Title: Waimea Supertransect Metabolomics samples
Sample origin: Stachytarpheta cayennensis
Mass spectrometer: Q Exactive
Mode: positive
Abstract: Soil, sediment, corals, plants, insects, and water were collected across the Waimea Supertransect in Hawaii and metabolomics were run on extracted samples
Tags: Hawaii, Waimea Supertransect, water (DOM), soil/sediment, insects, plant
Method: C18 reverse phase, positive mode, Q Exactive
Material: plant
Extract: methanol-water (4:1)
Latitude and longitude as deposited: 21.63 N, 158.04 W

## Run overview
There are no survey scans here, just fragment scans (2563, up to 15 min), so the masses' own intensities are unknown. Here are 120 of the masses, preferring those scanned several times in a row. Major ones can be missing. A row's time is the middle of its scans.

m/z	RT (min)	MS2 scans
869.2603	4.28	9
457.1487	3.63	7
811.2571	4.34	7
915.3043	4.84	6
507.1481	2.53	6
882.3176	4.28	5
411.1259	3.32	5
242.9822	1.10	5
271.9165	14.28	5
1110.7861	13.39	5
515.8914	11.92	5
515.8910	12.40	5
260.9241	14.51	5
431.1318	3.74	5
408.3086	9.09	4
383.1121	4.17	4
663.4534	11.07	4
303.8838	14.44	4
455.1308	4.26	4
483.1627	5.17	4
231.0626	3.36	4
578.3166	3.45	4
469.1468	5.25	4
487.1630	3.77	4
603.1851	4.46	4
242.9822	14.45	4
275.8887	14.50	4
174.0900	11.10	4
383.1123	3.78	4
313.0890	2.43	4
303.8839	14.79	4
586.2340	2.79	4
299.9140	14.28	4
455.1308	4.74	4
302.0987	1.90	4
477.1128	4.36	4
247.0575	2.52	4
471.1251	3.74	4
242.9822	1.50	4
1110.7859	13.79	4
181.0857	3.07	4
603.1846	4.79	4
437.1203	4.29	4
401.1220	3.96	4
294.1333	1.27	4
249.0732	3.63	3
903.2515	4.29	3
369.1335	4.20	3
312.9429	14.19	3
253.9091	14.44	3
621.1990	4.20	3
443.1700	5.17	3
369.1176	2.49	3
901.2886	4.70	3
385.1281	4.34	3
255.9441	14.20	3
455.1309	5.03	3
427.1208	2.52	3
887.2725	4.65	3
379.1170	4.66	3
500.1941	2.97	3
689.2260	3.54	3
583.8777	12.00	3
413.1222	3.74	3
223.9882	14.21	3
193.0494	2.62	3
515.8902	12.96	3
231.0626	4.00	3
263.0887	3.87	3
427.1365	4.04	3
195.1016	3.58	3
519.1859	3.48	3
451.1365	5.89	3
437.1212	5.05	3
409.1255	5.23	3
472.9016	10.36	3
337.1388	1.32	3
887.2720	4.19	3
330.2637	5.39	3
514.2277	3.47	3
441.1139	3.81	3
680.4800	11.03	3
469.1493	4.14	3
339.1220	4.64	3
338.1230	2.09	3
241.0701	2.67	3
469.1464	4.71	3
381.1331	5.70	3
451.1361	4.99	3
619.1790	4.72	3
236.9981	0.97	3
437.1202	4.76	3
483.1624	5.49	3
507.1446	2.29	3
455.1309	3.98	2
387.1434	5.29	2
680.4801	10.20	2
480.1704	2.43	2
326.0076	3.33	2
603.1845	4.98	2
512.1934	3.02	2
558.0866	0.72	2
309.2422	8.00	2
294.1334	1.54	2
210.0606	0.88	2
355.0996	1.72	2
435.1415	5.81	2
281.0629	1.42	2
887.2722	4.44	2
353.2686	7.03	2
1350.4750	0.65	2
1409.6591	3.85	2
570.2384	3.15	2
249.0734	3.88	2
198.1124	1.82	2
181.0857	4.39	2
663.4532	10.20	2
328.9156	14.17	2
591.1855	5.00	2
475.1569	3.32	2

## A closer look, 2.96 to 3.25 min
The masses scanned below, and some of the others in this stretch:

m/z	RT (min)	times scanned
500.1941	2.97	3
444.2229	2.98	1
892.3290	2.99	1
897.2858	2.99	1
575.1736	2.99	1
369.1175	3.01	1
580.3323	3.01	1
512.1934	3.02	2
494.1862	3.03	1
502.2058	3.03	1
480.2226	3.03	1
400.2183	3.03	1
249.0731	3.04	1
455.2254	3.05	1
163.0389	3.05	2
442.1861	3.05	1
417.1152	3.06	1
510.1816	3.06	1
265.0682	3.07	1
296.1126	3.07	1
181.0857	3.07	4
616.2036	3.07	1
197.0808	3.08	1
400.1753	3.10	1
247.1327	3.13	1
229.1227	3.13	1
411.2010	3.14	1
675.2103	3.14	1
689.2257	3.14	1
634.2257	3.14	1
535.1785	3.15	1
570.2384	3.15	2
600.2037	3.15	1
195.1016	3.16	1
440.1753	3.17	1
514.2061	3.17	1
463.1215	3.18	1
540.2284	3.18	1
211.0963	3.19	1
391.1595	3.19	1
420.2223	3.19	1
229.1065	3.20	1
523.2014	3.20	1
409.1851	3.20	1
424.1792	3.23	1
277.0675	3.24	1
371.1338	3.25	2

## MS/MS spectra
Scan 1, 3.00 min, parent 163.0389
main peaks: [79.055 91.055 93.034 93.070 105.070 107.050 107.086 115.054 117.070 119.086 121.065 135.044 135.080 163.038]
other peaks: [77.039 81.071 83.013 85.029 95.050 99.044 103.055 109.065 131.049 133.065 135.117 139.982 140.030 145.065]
Likely formula C9H6O3 ([M+H]+, ion C9H7O3+). Some main peaks are unassigned, so the spectrum may be mixed.

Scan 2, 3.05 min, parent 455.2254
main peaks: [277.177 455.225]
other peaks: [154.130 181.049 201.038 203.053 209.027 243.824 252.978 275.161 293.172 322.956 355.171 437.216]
Likely formula C21H36O9 ([M+Na]+, ion C21H36NaO9+).
Annotated peaks:
455.225: precursor
277.177: C15H26NaO3+
203.053: C6H12NaO6+
201.038: C6H10NaO6+
181.049: C9H9O4+

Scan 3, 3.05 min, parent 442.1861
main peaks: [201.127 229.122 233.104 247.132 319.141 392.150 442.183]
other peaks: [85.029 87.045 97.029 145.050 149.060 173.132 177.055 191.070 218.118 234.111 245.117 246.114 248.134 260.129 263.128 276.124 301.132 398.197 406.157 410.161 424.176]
Mass differences fit H2O to 424.176, CH4O to 410.161. Low-mass fragments fit 173.132 C13H17+, 145.050 C6H9O4+, 97.029 C5H5O2+, 85.029 C4H5O2+. Formula: undetermined. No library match.

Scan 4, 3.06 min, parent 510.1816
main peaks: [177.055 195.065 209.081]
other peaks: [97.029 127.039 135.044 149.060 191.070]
The ion is C20H32NO14+. Likely class: Prenol lipids.
Annotated peaks:
209.081: C11H13O4+
195.065: C10H11O4+
177.055: C10H9O3+
149.060: C9H9O2+
127.039: C6H7O3+

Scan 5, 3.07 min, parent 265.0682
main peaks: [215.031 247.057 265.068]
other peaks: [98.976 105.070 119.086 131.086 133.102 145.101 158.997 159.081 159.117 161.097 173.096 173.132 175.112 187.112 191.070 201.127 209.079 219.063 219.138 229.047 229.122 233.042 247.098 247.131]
Best ion formula, uncertain: C11H14NaO6+.
Candidates for C11H14O6 [M+Na]+, with the chance of each:
COC(=O)C1=COC(O)C2C(CO)=CCC12O (in silico) (11%)
COC(=O)C1=COC(O)=C2C(C)(O)CCC12O (6%)
COC(=O)C1=COC(O)C2C(C)=CC(O)C12O (6%)
COC(=O)C1=COC(O)C2C1C=CC2(O)CO (5%)
not listed (72%)
Annotated peaks:
265.068: precursor
247.057: C11H12NaO5+
233.042: C10H10NaO5+
191.070: C11H11O3+

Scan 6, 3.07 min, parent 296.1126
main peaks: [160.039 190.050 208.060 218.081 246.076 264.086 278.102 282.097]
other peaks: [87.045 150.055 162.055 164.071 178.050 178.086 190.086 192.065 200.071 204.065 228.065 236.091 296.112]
Likely formula C14H17NO6 ([M+H]+, ion C14H18NO6+).
Annotated peaks:
296.112: precursor
282.097: C13H16NO6+
278.102: C14H16NO5+
264.086: C13H14NO5+
246.076: C13H12NO4+
218.081: C12H12NO3+
208.060: C10H10NO4+
204.065: C11H10NO3+
190.086: C11H12NO2+
190.050: C10H8NO3+
178.086: C10H12NO2+
178.050: C9H8NO3+
160.039: C9H6NO2+
87.045: C4H7O2+

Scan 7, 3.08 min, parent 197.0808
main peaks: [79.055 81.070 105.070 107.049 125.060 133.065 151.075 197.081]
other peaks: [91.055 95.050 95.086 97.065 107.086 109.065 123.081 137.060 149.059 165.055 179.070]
Likely formula C10H12O4 ([M+H]+, ion C10H13O4+).
Annotated peaks:
197.081: precursor
179.070: C10H11O3+
165.055: C9H9O3+
151.075: C9H11O2+
137.060: C8H9O2+
133.065: C9H9O+
125.060: C7H9O2+
123.081: C8H11O+
109.065: C7H9O+
107.086: C8H11+
107.049: C7H7O+
105.070: C8H9+
97.065: C6H9O+
81.070: C6H9+
79.055: C6H7+

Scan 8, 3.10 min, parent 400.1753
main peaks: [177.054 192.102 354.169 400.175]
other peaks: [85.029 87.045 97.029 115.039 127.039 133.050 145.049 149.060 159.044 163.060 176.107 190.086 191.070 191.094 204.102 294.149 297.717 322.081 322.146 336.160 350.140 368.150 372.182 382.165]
The ion is C22H26NO6+.
Annotated peaks:
400.175: precursor
382.165: C22H24NO5+
372.182: C21H26NO5+
368.150: C21H22NO5+
350.140: C21H20NO4+
336.160: C21H22NO3+
294.149: C19H20NO2+
204.102: C12H14NO2+
192.102: C11H14NO2+
191.094: C11H13NO2+•
191.070: C11H11O3+
190.086: C11H12NO2+
177.054: C10H9O3+
176.107: C11H14NO+
163.060: C6H11O5+
159.044: C10H7O2+
149.060: C9H9O2+
145.049: C6H9O4+
133.050: C5H9O4+
127.039: C6H7O3+
115.039: C5H7O3+
97.029: C5H5O2+
87.045: C4H7O2+
85.029: C4H5O2+

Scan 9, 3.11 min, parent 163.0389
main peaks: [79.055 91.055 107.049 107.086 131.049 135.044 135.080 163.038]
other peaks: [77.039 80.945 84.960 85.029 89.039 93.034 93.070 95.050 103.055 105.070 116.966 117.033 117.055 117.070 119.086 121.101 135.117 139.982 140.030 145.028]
The ion is C9H7O3+.
Annotated peaks:
163.038: precursor
145.028: C9H5O2+
135.044: C8H7O2+
117.033: C8H5O+
107.049: C7H7O+
93.034: C6H5O+
91.055: C7H7+
89.039: C7H5+
79.055: C6H7+
77.039: C6H5+

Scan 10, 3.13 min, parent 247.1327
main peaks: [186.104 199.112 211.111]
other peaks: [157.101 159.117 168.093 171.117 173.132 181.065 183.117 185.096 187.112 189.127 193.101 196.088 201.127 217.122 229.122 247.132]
The ion is C15H19O3+.
Annotated peaks:
247.132: precursor
229.122: C15H17O2+
217.122: C14H17O2+
211.111: C15H15O+
201.127: C14H17O+
199.112: C14H15O+
196.088: C14H12O+•
193.101: C15H13+
189.127: C13H17O+
187.112: C13H15O+
186.104: C13H14O+•
185.096: C13H13O+
183.117: C14H15+
173.132: C13H17+
157.101: C12H13+

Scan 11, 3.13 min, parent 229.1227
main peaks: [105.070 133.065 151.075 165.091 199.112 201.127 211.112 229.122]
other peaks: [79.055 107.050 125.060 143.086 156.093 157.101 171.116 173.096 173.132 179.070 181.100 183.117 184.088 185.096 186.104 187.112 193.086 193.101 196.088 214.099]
The ion is C15H17O2+.
Annotated peaks:
229.122: precursor
211.112: C15H15O+
201.127: C14H17O+
199.112: C14H15O+
193.101: C15H13+
187.112: C13H15O+
186.104: C13H14O+•
185.096: C13H13O+
183.117: C14H15+
173.132: C13H17+
171.116: C13H15+
165.091: C10H13O2+
151.075: C9H11O2+
133.065: C9H9O+
125.060: C7H9O2+
105.070: C8H9+

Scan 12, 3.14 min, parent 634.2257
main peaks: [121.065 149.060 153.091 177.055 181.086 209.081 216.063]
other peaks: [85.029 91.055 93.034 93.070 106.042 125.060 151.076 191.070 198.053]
Low-mass fragments fit 125.060 C7H9O2+, 121.065 C8H9O+, 93.034 C6H5O+. Candidate ion formulas, none certain: C32H37NNaO11+, score 0.09. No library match.

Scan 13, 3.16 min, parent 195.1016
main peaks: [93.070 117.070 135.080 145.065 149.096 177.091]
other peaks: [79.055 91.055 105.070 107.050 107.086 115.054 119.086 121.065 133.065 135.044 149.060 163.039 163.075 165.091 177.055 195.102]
The ion is C11H15O3+.
Annotated peaks:
195.102: precursor
177.091: C11H13O2+
163.075: C10H11O2+
149.096: C10H13O+
149.060: C9H9O2+
145.065: C10H9O+
135.080: C9H11O+
135.044: C8H7O2+
133.065: C9H9O+
119.086: C9H11+
117.070: C9H9+
115.054: C9H7+
107.086: C8H11+
105.070: C8H9+
93.070: C7H9+
91.055: C7H7+

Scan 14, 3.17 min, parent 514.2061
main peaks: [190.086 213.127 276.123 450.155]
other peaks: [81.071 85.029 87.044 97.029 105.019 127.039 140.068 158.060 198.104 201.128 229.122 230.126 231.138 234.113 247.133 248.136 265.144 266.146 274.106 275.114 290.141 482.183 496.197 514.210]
Best ion formula, uncertain: C27H32NO9+.
Annotated peaks:
514.210: precursor
496.197: C27H30NO8+
450.155: C25H24NO7+
276.123: C15H18NO4+
265.144: C15H21O4+
231.138: C15H19O2+
229.122: C15H17O2+
213.127: C15H17O+
190.086: C11H12NO2+
158.060: C10H8NO+
127.039: C6H7O3+
97.029: C5H5O2+
87.044: C4H7O2+
85.029: C4H5O2+

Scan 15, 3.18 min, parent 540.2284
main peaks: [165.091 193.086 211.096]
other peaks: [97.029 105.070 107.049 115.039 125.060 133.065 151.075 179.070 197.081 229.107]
Likely formula C22H34O14 ([M+NH4]+, ion C22H38NO14+). Likely class: Prenol lipids.
Annotated peaks:
211.096: C11H15O4+
193.086: C11H13O3+
165.091: C10H13O2+
133.065: C9H9O+
125.060: C7H9O2+
105.070: C8H9+

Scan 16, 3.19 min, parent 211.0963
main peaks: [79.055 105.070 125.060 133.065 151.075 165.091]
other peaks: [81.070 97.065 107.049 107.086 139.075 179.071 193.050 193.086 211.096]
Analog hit: 1-acetyl-2,4-dimethoxybenzene | COc1ccc(C(C)=O)c(OC)c1 | [M+H]+ | delta +30.0106 | +CH2O. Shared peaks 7, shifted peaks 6. Formula C11H14O4, [M+H]+. The formula is firmer than the structure.
Annotated peaks:
211.096: precursor
193.086: C11H13O3+
165.091: C10H13O2+
151.075: C9H11O2+
139.075: C8H11O2+
133.065: C9H9O+
125.060: C7H9O2+
107.086: C8H11+
107.049: C7H7O+
105.070: C8H9+
79.055: C6H7+

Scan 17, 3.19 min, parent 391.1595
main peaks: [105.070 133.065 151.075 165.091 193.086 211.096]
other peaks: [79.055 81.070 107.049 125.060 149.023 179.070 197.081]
Likely formula C17H26O10 ([M+H]+, ion C17H27O10+). Likely class: Prenol lipids.
Candidates for C17H26O10 [M+H]+, with the chance of each:
Mussaenoside, COC(=O)C1=COC(OC2OC(CO)C(O)C(O)C2O)C2C1CCC2(C)O (17%)
COC(=O)C1COC(OC2OC(CO)C(O)C(O)C2O)C2C(CO)=CCC12 (8%)
COC(=O)C1COC(=O)C2C(C)CC(OC3OC(CO)C(O)C(O)C3O)C12 (5%)
COC(=O)C1=COC(OCC2OC(O)C(O)C(O)C2O)C2C1CCC2(C)O (5%)
not listed (65%)
Annotated peaks:
211.096: C11H15O4+
193.086: C11H13O3+
179.070: C10H11O3+
165.091: C10H13O2+
151.075: C9H11O2+
149.023: C8H5O3+
133.065: C9H9O+
125.060: C7H9O2+
107.049: C7H7O+
105.070: C8H9+

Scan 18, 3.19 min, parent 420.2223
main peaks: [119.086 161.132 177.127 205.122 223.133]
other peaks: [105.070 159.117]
Likely formula C19H30O9 ([M+NH4]+, ion C19H34NO9+).
Annotated peaks:
223.133: C13H19O3+
205.122: C13H17O2+
177.127: C12H17O+
161.132: C12H17+
159.117: C12H15+
119.086: C9H11+

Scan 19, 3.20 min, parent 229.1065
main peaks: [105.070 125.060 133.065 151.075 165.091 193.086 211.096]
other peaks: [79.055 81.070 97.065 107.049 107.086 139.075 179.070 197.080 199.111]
Likely formula C11H16O5 ([M+H]+, ion C11H17O5+).
Candidates for C11H16O5 [M+H]+, with the chance of each:
COC(=O)C1C(O)CCC2C(C)OC(=O)C21 (8%)
COC(=O)C1COC(=O)C2C(C)C(O)CC12 (4%)
not listed (88%)
Annotated peaks:
211.096: C11H15O4+
193.086: C11H13O3+
179.070: C10H11O3+
165.091: C10H13O2+
151.075: C9H11O2+
133.065: C9H9O+
125.060: C7H9O2+
107.049: C7H7O+
105.070: C8H9+
81.070: C6H9+
79.055: C6H7+

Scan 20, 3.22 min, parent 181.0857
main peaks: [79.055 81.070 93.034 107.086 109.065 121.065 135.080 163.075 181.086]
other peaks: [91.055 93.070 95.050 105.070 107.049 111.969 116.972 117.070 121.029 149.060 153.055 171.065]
The ion is C10H13O3+.
Annotated peaks:
181.086: precursor
163.075: C10H11O2+
149.060: C9H9O2+
135.080: C9H11O+
121.065: C8H9O+
117.070: C9H9+
109.065: C7H9O+
107.086: C8H11+
107.049: C7H7O+
105.070: C8H9+
93.070: C7H9+
93.034: C6H5O+
91.055: C7H7+
81.070: C6H9+
79.055: C6H7+

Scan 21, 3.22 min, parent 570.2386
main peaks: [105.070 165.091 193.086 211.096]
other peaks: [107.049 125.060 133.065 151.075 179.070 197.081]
Likely formula C23H36O15 ([M+NH4]+, ion C23H40NO15+). Likely class: Prenol lipids.
Annotated peaks:
211.096: C11H15O4+
197.081: C10H13O4+
193.086: C11H13O3+
165.091: C10H13O2+
151.075: C9H11O2+
133.065: C9H9O+
125.060: C7H9O2+
105.070: C8H9+

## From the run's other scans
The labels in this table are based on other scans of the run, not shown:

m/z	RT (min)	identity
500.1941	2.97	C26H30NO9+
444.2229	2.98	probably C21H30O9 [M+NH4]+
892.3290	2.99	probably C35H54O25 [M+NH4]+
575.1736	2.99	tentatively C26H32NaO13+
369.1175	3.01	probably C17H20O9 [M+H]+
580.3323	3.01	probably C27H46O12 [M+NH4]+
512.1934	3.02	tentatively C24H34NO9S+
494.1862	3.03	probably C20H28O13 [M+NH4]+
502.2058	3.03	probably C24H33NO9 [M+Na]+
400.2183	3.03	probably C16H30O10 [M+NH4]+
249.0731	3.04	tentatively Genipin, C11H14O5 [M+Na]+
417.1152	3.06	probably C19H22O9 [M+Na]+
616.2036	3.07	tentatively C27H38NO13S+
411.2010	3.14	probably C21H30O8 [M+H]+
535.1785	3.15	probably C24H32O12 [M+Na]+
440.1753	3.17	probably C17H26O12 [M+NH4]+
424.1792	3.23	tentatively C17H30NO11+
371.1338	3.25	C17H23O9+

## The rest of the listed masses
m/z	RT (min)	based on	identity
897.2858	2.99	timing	probably [M+Na]+ of the molecule that gives 892.3290 (C35H54O25)
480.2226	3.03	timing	probably [M+H]+ of the molecule that gives 502.2058 (C24H33NO9)
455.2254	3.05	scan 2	probably C21H36O9 [M+Na]+
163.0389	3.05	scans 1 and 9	probably C9H6O3 [M+H]+ (the spectrum may be mixed)
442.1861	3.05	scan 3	not assigned
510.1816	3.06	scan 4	C20H32NO14+
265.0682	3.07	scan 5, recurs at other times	tentatively C11H14NaO6+ (perhaps background, or a peak's tail)
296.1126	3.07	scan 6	probably C14H17NO6 [M+H]+
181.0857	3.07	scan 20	C10H13O3+
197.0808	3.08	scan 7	probably C10H12O4 [M+H]+
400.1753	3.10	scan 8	C22H26NO6+
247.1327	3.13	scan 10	C15H19O3+
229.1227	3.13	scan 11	C15H17O2+
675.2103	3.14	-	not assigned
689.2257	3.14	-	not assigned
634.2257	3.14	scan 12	not assigned
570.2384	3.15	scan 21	probably C23H36O15 [M+NH4]+
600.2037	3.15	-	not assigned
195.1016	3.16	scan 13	C11H15O3+
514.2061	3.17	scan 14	tentatively C27H32NO9+
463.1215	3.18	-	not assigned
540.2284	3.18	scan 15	probably C22H34O14 [M+NH4]+
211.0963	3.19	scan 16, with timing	probably [M+H-H2O]+ of the molecule that gives 229.1065 (C11H16O5)
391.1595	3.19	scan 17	probably C17H26O10 [M+H]+
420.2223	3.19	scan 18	probably C19H30O9 [M+NH4]+
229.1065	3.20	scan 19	probably C11H16O5 [M+H]+
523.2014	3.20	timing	probably [M+H]+ of the molecule that gives 540.2284 (C22H34O14)
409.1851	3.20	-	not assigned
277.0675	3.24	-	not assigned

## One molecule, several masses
- At 2.99 min, 2 masses probably come from one molecule, C35H54O25: 892.3290 [M+NH4]+ and 897.2858 [M+Na]+.
- At 3.03 min, 2 masses probably come from one molecule, C24H33NO9: 502.2058 [M+Na]+ and 480.2226 [M+H]+.
- At 3.18 min, 2 masses probably come from one molecule, C22H34O14: 540.2284 [M+NH4]+ and 523.2014 [M+H]+.
- At 3.20 min, 2 masses probably come from one molecule, C11H16O5: 229.1065 [M+H]+ and 211.0963 [M+H-H2O]+.